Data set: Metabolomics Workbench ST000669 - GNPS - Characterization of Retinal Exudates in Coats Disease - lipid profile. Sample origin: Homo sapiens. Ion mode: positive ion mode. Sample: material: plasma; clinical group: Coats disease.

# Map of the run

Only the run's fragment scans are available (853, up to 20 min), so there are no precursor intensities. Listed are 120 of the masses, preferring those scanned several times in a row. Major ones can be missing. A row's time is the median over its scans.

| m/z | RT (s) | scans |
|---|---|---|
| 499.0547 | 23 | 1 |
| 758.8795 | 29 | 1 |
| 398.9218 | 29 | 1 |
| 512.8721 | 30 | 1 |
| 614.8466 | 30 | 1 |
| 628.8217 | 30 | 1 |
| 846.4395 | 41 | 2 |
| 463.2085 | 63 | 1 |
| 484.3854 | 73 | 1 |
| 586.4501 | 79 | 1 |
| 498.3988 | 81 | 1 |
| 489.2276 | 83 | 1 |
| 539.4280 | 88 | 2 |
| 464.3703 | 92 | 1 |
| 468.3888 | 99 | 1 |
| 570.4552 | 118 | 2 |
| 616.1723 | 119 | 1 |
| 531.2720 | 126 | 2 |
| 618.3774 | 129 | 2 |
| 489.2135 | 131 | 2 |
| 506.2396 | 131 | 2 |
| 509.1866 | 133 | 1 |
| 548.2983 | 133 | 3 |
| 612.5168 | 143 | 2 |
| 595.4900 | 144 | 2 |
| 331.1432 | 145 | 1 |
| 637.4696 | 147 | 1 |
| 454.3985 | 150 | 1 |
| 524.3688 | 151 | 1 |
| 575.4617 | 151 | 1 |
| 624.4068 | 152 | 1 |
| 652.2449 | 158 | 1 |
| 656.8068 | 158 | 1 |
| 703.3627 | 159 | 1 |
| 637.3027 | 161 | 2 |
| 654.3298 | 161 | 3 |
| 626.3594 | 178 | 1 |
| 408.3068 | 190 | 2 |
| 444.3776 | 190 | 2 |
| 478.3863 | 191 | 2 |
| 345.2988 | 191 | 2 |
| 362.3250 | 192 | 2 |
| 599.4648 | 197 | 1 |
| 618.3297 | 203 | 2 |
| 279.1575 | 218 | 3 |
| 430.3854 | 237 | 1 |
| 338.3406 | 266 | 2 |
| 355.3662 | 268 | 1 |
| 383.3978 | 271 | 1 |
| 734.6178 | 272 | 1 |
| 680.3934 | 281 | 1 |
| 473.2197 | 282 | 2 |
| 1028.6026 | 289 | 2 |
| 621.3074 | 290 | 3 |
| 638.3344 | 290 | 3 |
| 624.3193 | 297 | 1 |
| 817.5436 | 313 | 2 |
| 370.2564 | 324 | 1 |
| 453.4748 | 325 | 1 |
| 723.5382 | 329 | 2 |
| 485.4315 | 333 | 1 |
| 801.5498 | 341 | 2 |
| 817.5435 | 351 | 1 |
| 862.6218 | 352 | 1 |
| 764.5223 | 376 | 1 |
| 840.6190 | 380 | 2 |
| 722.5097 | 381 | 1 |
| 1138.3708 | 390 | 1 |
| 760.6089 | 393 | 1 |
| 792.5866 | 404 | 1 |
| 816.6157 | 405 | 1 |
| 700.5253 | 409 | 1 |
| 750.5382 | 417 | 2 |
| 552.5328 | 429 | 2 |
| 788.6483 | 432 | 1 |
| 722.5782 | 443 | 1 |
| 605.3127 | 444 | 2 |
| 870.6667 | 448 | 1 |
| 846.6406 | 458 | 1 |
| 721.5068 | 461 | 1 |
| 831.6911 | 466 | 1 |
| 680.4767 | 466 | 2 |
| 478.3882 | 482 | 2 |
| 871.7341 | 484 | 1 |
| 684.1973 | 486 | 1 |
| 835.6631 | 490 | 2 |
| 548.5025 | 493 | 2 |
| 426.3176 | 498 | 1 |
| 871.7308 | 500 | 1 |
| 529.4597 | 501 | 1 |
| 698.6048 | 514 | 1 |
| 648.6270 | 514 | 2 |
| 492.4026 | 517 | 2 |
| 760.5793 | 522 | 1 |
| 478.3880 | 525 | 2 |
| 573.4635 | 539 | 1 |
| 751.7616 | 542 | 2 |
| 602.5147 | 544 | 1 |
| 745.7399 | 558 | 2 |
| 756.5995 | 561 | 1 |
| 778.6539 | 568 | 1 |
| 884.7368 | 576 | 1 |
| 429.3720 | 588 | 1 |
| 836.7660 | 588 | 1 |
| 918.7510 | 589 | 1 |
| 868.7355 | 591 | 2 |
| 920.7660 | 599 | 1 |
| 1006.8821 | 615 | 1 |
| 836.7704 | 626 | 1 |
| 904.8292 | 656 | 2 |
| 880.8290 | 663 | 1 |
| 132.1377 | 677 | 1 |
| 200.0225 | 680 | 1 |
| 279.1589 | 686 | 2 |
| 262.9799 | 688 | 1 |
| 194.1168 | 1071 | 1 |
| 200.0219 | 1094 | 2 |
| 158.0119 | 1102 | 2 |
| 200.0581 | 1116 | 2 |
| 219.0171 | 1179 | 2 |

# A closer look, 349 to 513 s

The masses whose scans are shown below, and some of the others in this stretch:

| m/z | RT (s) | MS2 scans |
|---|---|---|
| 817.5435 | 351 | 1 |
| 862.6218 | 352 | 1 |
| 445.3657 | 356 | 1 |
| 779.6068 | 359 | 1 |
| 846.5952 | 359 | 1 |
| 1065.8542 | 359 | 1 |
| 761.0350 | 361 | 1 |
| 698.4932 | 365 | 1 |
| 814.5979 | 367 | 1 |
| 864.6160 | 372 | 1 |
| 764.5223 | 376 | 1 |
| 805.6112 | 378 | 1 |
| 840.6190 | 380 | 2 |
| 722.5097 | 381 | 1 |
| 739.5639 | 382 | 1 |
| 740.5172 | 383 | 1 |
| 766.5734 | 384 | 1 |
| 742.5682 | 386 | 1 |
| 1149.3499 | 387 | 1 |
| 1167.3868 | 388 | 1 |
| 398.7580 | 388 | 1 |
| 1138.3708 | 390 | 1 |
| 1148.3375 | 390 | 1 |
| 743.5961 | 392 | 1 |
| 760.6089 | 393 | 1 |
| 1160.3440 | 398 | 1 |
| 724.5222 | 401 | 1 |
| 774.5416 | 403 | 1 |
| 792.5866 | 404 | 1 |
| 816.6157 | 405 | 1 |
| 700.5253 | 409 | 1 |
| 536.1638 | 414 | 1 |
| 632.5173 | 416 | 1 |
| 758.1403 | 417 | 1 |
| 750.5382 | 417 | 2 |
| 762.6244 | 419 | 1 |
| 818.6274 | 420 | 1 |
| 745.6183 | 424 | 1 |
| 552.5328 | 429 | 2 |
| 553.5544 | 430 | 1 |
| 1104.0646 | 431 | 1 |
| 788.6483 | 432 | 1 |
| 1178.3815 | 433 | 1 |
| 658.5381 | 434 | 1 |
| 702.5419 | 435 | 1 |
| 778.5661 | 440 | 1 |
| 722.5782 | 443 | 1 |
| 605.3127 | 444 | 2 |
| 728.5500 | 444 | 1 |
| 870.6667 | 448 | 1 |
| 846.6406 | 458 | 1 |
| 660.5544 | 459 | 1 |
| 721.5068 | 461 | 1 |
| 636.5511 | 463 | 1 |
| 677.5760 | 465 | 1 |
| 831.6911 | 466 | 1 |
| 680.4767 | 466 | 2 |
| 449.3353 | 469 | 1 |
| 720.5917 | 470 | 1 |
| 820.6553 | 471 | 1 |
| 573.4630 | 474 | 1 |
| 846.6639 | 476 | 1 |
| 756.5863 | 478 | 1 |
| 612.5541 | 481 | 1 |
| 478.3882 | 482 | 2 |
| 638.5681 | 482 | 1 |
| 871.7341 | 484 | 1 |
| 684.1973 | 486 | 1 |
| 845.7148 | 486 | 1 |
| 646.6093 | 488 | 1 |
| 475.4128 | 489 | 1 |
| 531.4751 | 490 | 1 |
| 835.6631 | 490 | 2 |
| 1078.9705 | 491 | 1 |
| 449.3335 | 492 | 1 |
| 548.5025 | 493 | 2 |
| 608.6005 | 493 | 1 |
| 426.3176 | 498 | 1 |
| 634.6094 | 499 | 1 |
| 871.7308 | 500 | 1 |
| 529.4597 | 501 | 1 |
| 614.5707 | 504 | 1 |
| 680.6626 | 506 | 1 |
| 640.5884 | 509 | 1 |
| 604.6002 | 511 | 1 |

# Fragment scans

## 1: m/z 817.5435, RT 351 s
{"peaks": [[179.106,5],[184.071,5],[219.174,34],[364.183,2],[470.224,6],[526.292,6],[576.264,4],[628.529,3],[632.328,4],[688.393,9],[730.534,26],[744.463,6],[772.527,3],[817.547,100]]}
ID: Tentative composition C48H73N4O7+. Estimated probability 0.59.
Assigned peaks: 179.106 = C11H15O2+; 184.071 = C7H10N3O3+; 219.174 = C15H23O+; 632.328 = C36H46N3O7+ (loss of C12H27N); 688.393 = C40H54N3O7+ (loss of C8H19N); 772.527 = C47H70N3O6+ (loss of CH3NO); 817.547 = C48H73N4O7+ precursor

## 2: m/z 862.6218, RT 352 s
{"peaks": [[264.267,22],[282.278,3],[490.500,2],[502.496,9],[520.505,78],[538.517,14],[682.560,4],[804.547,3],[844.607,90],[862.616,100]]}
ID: Tentatively the lipid Hex2Cer 34:1;O2 (C46H87NO13, [M+H]+). Estimated probability 0.67.
Assigned peaks: 264.267 = C18H34N+; 502.496 = C34H64NO+; 520.505 = C34H66NO2+; 538.517 = C34H68NO3+; 682.560 = C40H76NO7+ (loss of C6H12O6); 862.616 = C46H88NO13+ precursor

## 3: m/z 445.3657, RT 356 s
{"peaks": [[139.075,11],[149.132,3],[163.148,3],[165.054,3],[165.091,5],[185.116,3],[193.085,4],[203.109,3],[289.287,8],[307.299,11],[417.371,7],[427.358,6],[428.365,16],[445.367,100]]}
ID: The ion is C29H49O3+. Estimated probability 0.98.
Assigned peaks: 139.075 = C8H11O2+; 149.132 = C11H17+; 163.148 = C12H19+; 165.054 = C9H9O3+; 165.091 = C10H13O2+; 185.116 = C10H17O3+; 193.085 = C11H13O3+; 289.287 = C21H37+ (loss of C8H12O3); 307.299 = C21H39O+ (loss of C8H10O2); 417.371 = C28H49O2+ (loss of CO); 427.358 = C29H47O2+ (loss of H2O); 428.365 = C29H48O2+•; 445.367 = C29H49O3+ precursor

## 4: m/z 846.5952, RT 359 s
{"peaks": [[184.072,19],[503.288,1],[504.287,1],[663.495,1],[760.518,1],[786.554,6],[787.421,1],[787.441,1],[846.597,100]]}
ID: Tentative composition C49H85NO8P+. Estimated probability 0.61.
Assigned peaks: 184.072 = C5H15NO4P+; 504.287 = C28H43NO5P+; 786.554 = C47H79O7P+•; 846.597 = C49H85NO8P+ precursor

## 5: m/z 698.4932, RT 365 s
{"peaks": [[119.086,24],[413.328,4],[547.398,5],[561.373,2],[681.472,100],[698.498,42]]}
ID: Tentative composition C42H68NO7+. Estimated probability 0.58.
Assigned peaks: 119.086 = C9H11+; 547.398 = C33H55O6+ (loss of C9H13NO); 681.472 = C42H65O7+ (loss of NH3); 698.498 = C42H68NO7+ precursor
Structure candidates for C42H64O7 [M+NH4]+, most likely first: CCCCCCCCCCCCCCCCCC(=O)OCC(O)C1OC(c2ccc(C)c(C)c2)OC2COC(c3ccc(C)c(C)c3)OC21: 0.14; not listed: 0.86

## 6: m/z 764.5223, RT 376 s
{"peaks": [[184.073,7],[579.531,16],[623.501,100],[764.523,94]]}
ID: The ion is C43H75NO8P+.

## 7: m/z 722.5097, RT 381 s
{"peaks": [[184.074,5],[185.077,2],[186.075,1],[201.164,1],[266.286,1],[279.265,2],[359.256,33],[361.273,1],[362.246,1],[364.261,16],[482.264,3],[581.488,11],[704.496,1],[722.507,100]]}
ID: The ion is C41H73NO7P+. Estimated probability 1.00. Class: Glycerophospholipids.
Assigned peaks: 184.074 = C5H15NO4P+; 359.256 = C23H35O3+; 482.264 = C25H41NO6P+; 722.507 = C41H73NO7P+ precursor

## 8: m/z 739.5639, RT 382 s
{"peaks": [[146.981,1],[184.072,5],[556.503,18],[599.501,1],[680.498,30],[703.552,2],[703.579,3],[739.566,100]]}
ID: Likely formula C40H81N2O6P ([M+Na]+, ion C40H81N2NaO6P+). Estimated probability 0.87. Class: Sphingolipids.
Assigned peaks: 556.503 = C35H67NNaO2+ (loss of C5H14NO4P); 680.498 = C37H72NNaO6P+ (loss of C3H9N); 739.566 = C40H81N2NaO6P+ precursor

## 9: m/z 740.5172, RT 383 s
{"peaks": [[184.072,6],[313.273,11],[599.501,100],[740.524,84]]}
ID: The ion is C41H75NO8P+. Estimated probability 1.00. Class: Glycerophospholipids.
Assigned peaks: 184.072 = C5H15NO4P+; 313.273 = C19H37O3+; 599.501 = C39H67O4+ (loss of C2H8NO4P); 740.524 = C41H75NO8P+ precursor

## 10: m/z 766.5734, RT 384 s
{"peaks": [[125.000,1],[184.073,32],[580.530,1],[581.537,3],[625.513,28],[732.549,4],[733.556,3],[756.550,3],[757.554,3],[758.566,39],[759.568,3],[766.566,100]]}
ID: Level 3: PC O-36:5 | C44H80NO7P | [M+H]+. Only the total of carbons and double bonds is known.
Assigned peaks: 184.073 = C5H15NO4P+; 766.566 = C44H81NO7P+ precursor

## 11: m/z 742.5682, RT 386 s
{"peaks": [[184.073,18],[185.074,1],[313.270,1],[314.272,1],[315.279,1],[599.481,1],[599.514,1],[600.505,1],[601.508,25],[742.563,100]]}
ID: Lipid: PC O-34:3 (C42H80NO7P, [M+H]+). Only the total of carbons and double bonds is known.
Assigned peaks: 184.073 = C5H15NO4P+; 599.481 = C35H68O5P+ (loss of C7H13NO2); 599.514 = C36H72O4P+ (loss of C6H9NO3)

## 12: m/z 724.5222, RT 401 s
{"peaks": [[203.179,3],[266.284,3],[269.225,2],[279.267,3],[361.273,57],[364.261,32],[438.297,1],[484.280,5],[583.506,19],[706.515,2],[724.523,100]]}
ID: Tentatively the lipid PE O-36:5 (C41H74NO7P, [M+H]+). Estimated probability 0.59.
Assigned peaks: 203.179 = C15H23+; 266.284 = C18H36N+; 279.267 = C19H35O+; 361.273 = C23H37O3+; 484.280 = C25H43NO6P+; 583.506 = C39H67O3+ (loss of C2H8NO4P); 724.523 = C41H75NO7P+ precursor

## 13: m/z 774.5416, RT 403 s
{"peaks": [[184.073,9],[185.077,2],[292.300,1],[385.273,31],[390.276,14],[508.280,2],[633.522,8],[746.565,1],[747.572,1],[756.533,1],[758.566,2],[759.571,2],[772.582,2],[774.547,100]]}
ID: The ion is C45H77NO7P+. Estimated probability 1.00. Class: Glycerophospholipids.
Assigned peaks: 184.073 = C5H15NO4P+; 385.273 = C25H37O3+; 390.276 = C20H41NO4P+; 508.280 = C27H43NO6P+; 633.522 = C43H69O3+ (loss of C2H8NO4P); 774.547 = C45H77NO7P+ precursor

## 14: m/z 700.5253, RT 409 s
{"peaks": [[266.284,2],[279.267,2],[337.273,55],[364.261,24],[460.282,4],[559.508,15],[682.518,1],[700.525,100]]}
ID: Tentatively the lipid PE O-34:3 (C39H74NO7P, [M+H]+). Estimated probability 0.58.
Assigned peaks: 337.273 = C21H37O3+; 460.282 = C23H43NO6P+; 559.508 = C37H67O3+ (loss of C2H8NO4P); 700.525 = C39H75NO7P+ precursor

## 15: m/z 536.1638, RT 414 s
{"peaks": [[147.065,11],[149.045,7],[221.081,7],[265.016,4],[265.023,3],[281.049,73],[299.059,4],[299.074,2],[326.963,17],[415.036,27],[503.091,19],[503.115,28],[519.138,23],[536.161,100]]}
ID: Reads as siloxane background ion. Estimated probability 0.95.

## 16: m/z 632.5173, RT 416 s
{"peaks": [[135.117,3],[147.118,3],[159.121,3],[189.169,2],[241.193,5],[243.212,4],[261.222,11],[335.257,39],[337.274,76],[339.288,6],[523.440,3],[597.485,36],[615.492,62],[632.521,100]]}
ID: Likely formula C39H66O5 ([M+NH4]+, ion C39H70NO5+). Estimated probability 0.99. Class: Glycerolipids.
Assigned peaks: 135.117 = C10H15+; 241.193 = C18H25+; 261.222 = C18H29O+; 335.257 = C21H35O3+; 337.274 = C21H37O3+; 339.288 = C21H39O3+; 597.485 = C39H65O4+ (loss of H2O + NH3); 632.521 = C39H70NO5+ precursor

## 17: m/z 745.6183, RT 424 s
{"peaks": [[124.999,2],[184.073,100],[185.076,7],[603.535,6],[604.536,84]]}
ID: Fragments are those of a sphingomyelin. Mass fits SM 37:1;O2, C42H85N2O6P, as [M+H]+.
Assigned peaks: 184.073 = C5H15NO4P+

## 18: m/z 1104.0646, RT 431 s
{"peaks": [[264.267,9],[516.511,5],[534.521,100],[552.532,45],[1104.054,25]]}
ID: Tentative composition C70H139N2O6+. Some main peaks are unassigned, so the spectrum may be mixed.

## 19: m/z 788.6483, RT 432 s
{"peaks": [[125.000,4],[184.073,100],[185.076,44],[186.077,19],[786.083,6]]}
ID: Lipid: PC O-37:1 (C45H90NO7P, [M+H]+).
Assigned peaks: 184.073 = C5H15NO4P+

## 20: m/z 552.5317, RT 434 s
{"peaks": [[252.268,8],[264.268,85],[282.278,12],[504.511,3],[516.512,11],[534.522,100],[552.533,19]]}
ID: The fragments point to ceramide: Cer 18:1;O2/17:0, C35H69NO3, [M+H]+.
Assigned peaks: 252.268 = C17H34N+; 264.268 = C18H34N+; 282.278 = C18H36NO+; 516.512 = C35H66NO+ (loss of 2 H2O); 534.522 = C35H68NO2+ (loss of H2O); 552.533 = C35H70NO3+ precursor

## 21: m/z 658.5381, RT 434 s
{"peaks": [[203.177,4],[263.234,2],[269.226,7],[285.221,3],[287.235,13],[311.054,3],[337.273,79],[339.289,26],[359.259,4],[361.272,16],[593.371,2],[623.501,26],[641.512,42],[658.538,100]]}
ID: The fragments point to diacylglycerol: DG 18:2_20:4, C41H68O5, [M+NH4]+.
Assigned peaks: 269.226 = C20H29+; 287.235 = C20H31O+; 337.273 = C21H37O3+; 339.289 = C21H39O3+; 359.259 = C23H35O3+; 361.272 = C23H37O3+; 623.501 = C41H67O4+ (loss of H2O + NH3); 641.512 = C41H69O5+ (loss of NH3); 658.538 = C41H72NO5+ precursor

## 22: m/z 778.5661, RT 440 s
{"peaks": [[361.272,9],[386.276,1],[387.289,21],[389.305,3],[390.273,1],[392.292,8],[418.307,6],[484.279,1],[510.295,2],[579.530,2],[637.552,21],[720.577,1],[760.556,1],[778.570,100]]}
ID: The ion is C45H81NO7P+. Estimated probability 1.00. Class: Glycerophospholipids.
Assigned peaks: 361.272 = C23H37O3+; 387.289 = C25H39O3+; 389.305 = C25H41O3+; 418.307 = C22H45NO4P+; 484.279 = C25H43NO6P+; 510.295 = C27H45NO6P+; 579.530 = C37H71O4+ (loss of C8H10NO3P); 778.570 = C45H81NO7P+ precursor

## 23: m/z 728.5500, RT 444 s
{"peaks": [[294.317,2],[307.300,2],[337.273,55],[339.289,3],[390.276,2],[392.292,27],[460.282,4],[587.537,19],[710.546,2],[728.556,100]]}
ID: Tentatively the lipid PE O-36:3 (C41H78NO7P, [M+H]+). Estimated probability 0.52.
Assigned peaks: 307.300 = C21H39O+; 337.273 = C21H37O3+; 339.289 = C21H39O3+; 460.282 = C23H43NO6P+; 587.537 = C39H71O3+ (loss of C2H8NO4P); 728.556 = C41H79NO7P+ precursor

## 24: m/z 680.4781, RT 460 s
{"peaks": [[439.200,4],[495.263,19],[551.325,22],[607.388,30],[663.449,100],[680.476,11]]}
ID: [M+NH4]+ of C42H63O4P, probably Tris(2,4-di-tert-butylphenyl)phosphate, CC(C)(C)c1ccc(OP(=O)(Oc2ccc(C(C)(C)C)cc2C(C)(C)C)Oc2ccc(C(C)(C)C)cc2C(C)(C)C)c(C(C)(C)C)c1. Estimated probability 0.73. Class: Organic phosphoric acids and derivatives.
Assigned peaks: 439.200 = C26H32O4P+; 495.263 = C30H40O4P+ (loss of C12H27N); 551.325 = C34H48O4P+ (loss of C8H19N); 607.388 = C38H56O4P+ (loss of C4H11N); 663.449 = C42H64O4P+ (loss of NH3); 680.476 = C42H67NO4P+ precursor
Structure candidates for C42H63O4P [M+NH4]+, most likely first: Tris(2,4-di-tert-butylphenyl)phosphate, CC(C)(C)c1ccc(OP(=O)(Oc2ccc(C(C)(C)C)cc2C(C)(C)C)Oc2ccc(C(C)(C)C)cc2C(C)(C)C)c(C(C)(C)C)c1: 0.73; tris(3,5-ditert-butylphenyl) phosphate, CC(C)(C)c1cc(OP(=O)(Oc2cc(C(C)(C)C)cc(C(C)(C)C)c2)Oc2cc(C(C)(C)C)cc(C(C)(C)C)c2)cc(C(C)(C)C)c1: 0.04; not listed: 0.23

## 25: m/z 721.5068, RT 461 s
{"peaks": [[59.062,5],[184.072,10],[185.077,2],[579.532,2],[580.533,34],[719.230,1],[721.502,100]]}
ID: Tentative composition C44H70N2O4P+. This ion alone may not settle the call.

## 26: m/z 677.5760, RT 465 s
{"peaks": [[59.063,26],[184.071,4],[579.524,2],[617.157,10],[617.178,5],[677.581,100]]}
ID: Tentative composition C41H77N2O5+. This ion alone may not settle the call.

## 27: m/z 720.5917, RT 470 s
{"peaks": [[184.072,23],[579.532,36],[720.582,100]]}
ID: Lipid: PC O-32:0 (C40H82NO7P, [M+H]+). Sum composition; the individual chains are not resolved.
Assigned peaks: 184.072 = C5H15NO4P+; 579.532 = C37H71O4+; 720.582 = C40H83NO7P+ precursor

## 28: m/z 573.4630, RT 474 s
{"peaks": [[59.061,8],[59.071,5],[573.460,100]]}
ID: Tentative composition C35H66KO3+. This ion alone may not settle the call.

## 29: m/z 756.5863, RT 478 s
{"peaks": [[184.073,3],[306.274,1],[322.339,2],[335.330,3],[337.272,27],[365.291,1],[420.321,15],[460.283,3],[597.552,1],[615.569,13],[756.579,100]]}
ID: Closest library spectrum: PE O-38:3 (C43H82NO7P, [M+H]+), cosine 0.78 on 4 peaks; too weak to name it. Formula candidates: C43H83NO7P+, score 0.74. The first would be C43H82NO7P as [M+H]+. If C43H83NO7P+: fragments: 615.569 C41H75O3+, 460.283 C23H43NO6P+, 420.321 C22H47NO4P+, 337.272 C21H37O3+, 335.330 C23H43O+, 184.073 C5H15NO4P+. Mass differences fit C2H8NO4P to 615.569.

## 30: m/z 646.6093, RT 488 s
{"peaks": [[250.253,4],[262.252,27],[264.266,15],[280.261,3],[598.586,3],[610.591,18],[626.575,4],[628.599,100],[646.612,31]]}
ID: The ion is C42H80NO3+. Estimated probability 0.99. Class: Sphingolipids.
Assigned peaks: 262.252 = C18H32N+; 610.591 = C42H76NO+ (loss of 2 H2O); 628.599 = C42H78NO2+ (loss of H2O); 646.612 = C42H80NO3+ precursor

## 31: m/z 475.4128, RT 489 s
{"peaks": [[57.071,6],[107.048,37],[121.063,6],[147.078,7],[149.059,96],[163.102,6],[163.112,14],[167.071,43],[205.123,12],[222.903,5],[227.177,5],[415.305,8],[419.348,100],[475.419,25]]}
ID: Likely formula C31H54O3 ([M+H]+, ion C31H55O3+). Estimated probability 0.91. Class: Fatty Acyls. A better scan would help confirm this.
Assigned peaks: 107.048 = C7H7O+; 149.059 = C9H9O2+; 163.112 = C11H15O+; 205.123 = C13H17O2+; 227.177 = C17H23+; 475.419 = C31H55O3+ precursor
Structure candidates for C31H54O3 [M+H]+, most likely first: octadecyl 3-(3-tert-butyl-4-hydroxyphenyl)propanoate, CCCCCCCCCCCCCCCCCCOC(=O)CCc1ccc(O)c(C(C)(C)C)c1: 0.41; tetradecyl 3-(3,5-ditert-butyl-4-hydroxyphenyl)propanoate, CCCCCCCCCCCCCCOC(=O)CCc1cc(C(C)(C)C)c(O)c(C(C)(C)C)c1: 0.09; octadecyl 3-(3-butan-2-yl-4-hydroxyphenyl)propanoate, CCCCCCCCCCCCCCCCCCOC(=O)CCc1ccc(O)c(C(C)CC)c1: 0.06; octadecyl 3-(2-tert-butyl-4-hydroxyphenyl)propanoate, CCCCCCCCCCCCCCCCCCOC(=O)CCc1ccc(O)cc1C(C)(C)C: 0.05; CC(C)CCCCCCCCCCCOC(=O)CCc1cc(C(C)(C)C)c(O)c(C(C)(C)C)c1: 0.03; not listed: 0.36

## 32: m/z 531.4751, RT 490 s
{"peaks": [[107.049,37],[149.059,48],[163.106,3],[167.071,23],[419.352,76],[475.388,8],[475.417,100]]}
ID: Tentative composition C35H63O3+. Estimated probability 0.90. Class: Fatty Acyls.
Assigned peaks: 107.049 = C7H7O+; 149.059 = C9H9O2+; 419.352 = C27H47O3+ (loss of C8H16)

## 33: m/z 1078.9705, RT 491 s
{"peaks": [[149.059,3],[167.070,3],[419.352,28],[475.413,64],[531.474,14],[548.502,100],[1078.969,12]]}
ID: Tentative composition C70H128NO6+. This ion alone may not settle the call. Some main peaks are unassigned, so the spectrum may be mixed.

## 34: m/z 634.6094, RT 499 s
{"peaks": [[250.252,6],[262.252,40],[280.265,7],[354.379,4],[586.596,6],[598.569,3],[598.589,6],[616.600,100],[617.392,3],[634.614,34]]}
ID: Likely formula C41H79NO3 ([M+H]+, ion C41H80NO3+). Estimated probability 0.99.
Assigned peaks: 250.252 = C17H32N+; 262.252 = C18H32N+; 598.589 = C41H76NO+ (loss of 2 H2O); 616.600 = C41H78NO2+ (loss of H2O); 634.614 = C41H80NO3+ precursor

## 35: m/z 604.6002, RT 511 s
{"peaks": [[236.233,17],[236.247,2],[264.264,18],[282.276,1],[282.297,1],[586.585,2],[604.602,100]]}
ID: The ion is C40H78NO2+. A better scan would help confirm this.

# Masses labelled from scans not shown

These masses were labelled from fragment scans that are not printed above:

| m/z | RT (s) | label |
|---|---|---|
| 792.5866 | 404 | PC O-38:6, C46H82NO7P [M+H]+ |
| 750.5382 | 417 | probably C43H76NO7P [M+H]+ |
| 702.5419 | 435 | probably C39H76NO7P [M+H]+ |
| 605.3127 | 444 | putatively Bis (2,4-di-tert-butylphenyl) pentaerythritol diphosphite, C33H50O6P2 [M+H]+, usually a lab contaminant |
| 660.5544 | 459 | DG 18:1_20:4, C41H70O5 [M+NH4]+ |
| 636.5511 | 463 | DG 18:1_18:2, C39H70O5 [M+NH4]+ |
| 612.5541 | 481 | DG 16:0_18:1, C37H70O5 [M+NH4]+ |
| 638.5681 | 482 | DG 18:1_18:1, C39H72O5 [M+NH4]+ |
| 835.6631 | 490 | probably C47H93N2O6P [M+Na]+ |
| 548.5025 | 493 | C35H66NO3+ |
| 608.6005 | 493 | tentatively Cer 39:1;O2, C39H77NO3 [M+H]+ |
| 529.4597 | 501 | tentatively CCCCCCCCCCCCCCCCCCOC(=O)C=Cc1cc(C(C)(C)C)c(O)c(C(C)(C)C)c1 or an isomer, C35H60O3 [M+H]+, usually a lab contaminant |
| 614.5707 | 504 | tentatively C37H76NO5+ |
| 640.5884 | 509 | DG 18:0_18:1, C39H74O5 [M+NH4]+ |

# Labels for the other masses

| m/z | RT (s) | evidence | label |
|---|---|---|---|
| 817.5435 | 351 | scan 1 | tentatively C48H73N4O7+ |
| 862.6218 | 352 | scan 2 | tentatively Hex2Cer 34:1;O2, C46H87NO13 [M+H]+ |
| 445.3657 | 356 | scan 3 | C29H49O3+ |
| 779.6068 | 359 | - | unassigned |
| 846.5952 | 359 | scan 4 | tentatively C49H85NO8P+ |
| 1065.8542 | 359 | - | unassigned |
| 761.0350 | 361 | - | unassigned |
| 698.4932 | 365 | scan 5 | tentatively C42H68NO7+ |
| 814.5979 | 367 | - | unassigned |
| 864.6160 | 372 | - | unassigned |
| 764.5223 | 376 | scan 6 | probably C43H75NO8P+ |
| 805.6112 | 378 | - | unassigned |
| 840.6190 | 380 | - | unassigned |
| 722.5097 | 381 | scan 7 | C41H73NO7P+ |
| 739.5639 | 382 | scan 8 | probably C40H81N2O6P [M+Na]+ |
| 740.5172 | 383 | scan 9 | C41H75NO8P+ |
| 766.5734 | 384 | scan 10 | PC O-36:5, C44H80NO7P [M+H]+ |
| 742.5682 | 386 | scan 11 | PC O-34:3, C42H80NO7P [M+H]+ |
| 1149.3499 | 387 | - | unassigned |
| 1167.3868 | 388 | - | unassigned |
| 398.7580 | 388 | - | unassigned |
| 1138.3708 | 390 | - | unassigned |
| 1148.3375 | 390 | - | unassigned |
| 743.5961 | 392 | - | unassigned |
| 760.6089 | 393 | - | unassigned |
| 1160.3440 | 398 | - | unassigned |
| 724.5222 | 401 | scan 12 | tentatively PE O-36:5, C41H74NO7P [M+H]+ |
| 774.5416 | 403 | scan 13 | C45H77NO7P+ |
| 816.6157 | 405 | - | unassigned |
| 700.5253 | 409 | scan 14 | tentatively PE O-34:3, C39H74NO7P [M+H]+ |
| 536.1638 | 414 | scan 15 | probably a siloxane background ion |
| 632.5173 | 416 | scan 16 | probably C39H66O5 [M+NH4]+ |
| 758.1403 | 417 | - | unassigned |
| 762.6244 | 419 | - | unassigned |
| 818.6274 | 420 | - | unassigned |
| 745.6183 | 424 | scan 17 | SM 37:1;O2, C42H85N2O6P [M+H]+ |
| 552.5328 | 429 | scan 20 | Cer 18:1;O2/17:0, C35H69NO3 [M+H]+ |
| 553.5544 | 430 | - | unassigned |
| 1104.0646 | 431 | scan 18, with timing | probably [2M+H]+ of the molecule that gives 552.5328 (Cer 18:1;O2/17:0) |
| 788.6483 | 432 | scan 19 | PC O-37:1, C45H90NO7P [M+H]+ |
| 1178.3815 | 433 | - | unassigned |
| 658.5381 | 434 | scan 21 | DG 18:2_20:4, C41H68O5 [M+NH4]+ |
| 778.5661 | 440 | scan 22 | C45H81NO7P+ |
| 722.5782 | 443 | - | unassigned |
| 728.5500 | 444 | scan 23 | tentatively PE O-36:3, C41H78NO7P [M+H]+ |
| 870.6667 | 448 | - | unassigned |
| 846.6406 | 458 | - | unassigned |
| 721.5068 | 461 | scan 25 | tentatively C44H70N2O4P+ |
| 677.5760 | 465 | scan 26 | tentatively C41H77N2O5+ |
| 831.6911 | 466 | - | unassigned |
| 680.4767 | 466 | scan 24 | likely Tris(2,4-di-tert-butylphenyl)phosphate, C42H63O4P [M+NH4]+, usually a lab contaminant |
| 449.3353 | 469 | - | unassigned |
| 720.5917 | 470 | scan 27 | PC O-32:0, C40H82NO7P [M+H]+ |
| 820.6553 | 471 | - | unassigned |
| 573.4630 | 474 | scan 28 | tentatively C35H66KO3+ |
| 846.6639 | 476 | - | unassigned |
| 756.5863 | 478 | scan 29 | unassigned |
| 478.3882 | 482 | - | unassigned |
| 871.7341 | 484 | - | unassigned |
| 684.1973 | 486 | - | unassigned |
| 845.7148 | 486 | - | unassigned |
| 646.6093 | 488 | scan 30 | C42H80NO3+ |
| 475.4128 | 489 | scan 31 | probably C31H54O3 [M+H]+ |
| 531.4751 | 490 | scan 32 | tentatively C35H63O3+ |
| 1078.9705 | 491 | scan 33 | tentatively C70H128NO6+ (the spectrum may be mixed) |
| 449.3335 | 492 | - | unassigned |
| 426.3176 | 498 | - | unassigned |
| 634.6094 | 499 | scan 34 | probably C41H79NO3 [M+H]+ |
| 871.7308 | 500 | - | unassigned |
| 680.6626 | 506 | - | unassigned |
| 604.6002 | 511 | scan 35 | probably C40H78NO2+ |

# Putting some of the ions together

- At 429 s, 2 masses probably come from one molecule, Cer 18:1;O2/17:0 (C35H69NO3): 552.5328 [M+H]+ and 1104.0646 [2M+H]+.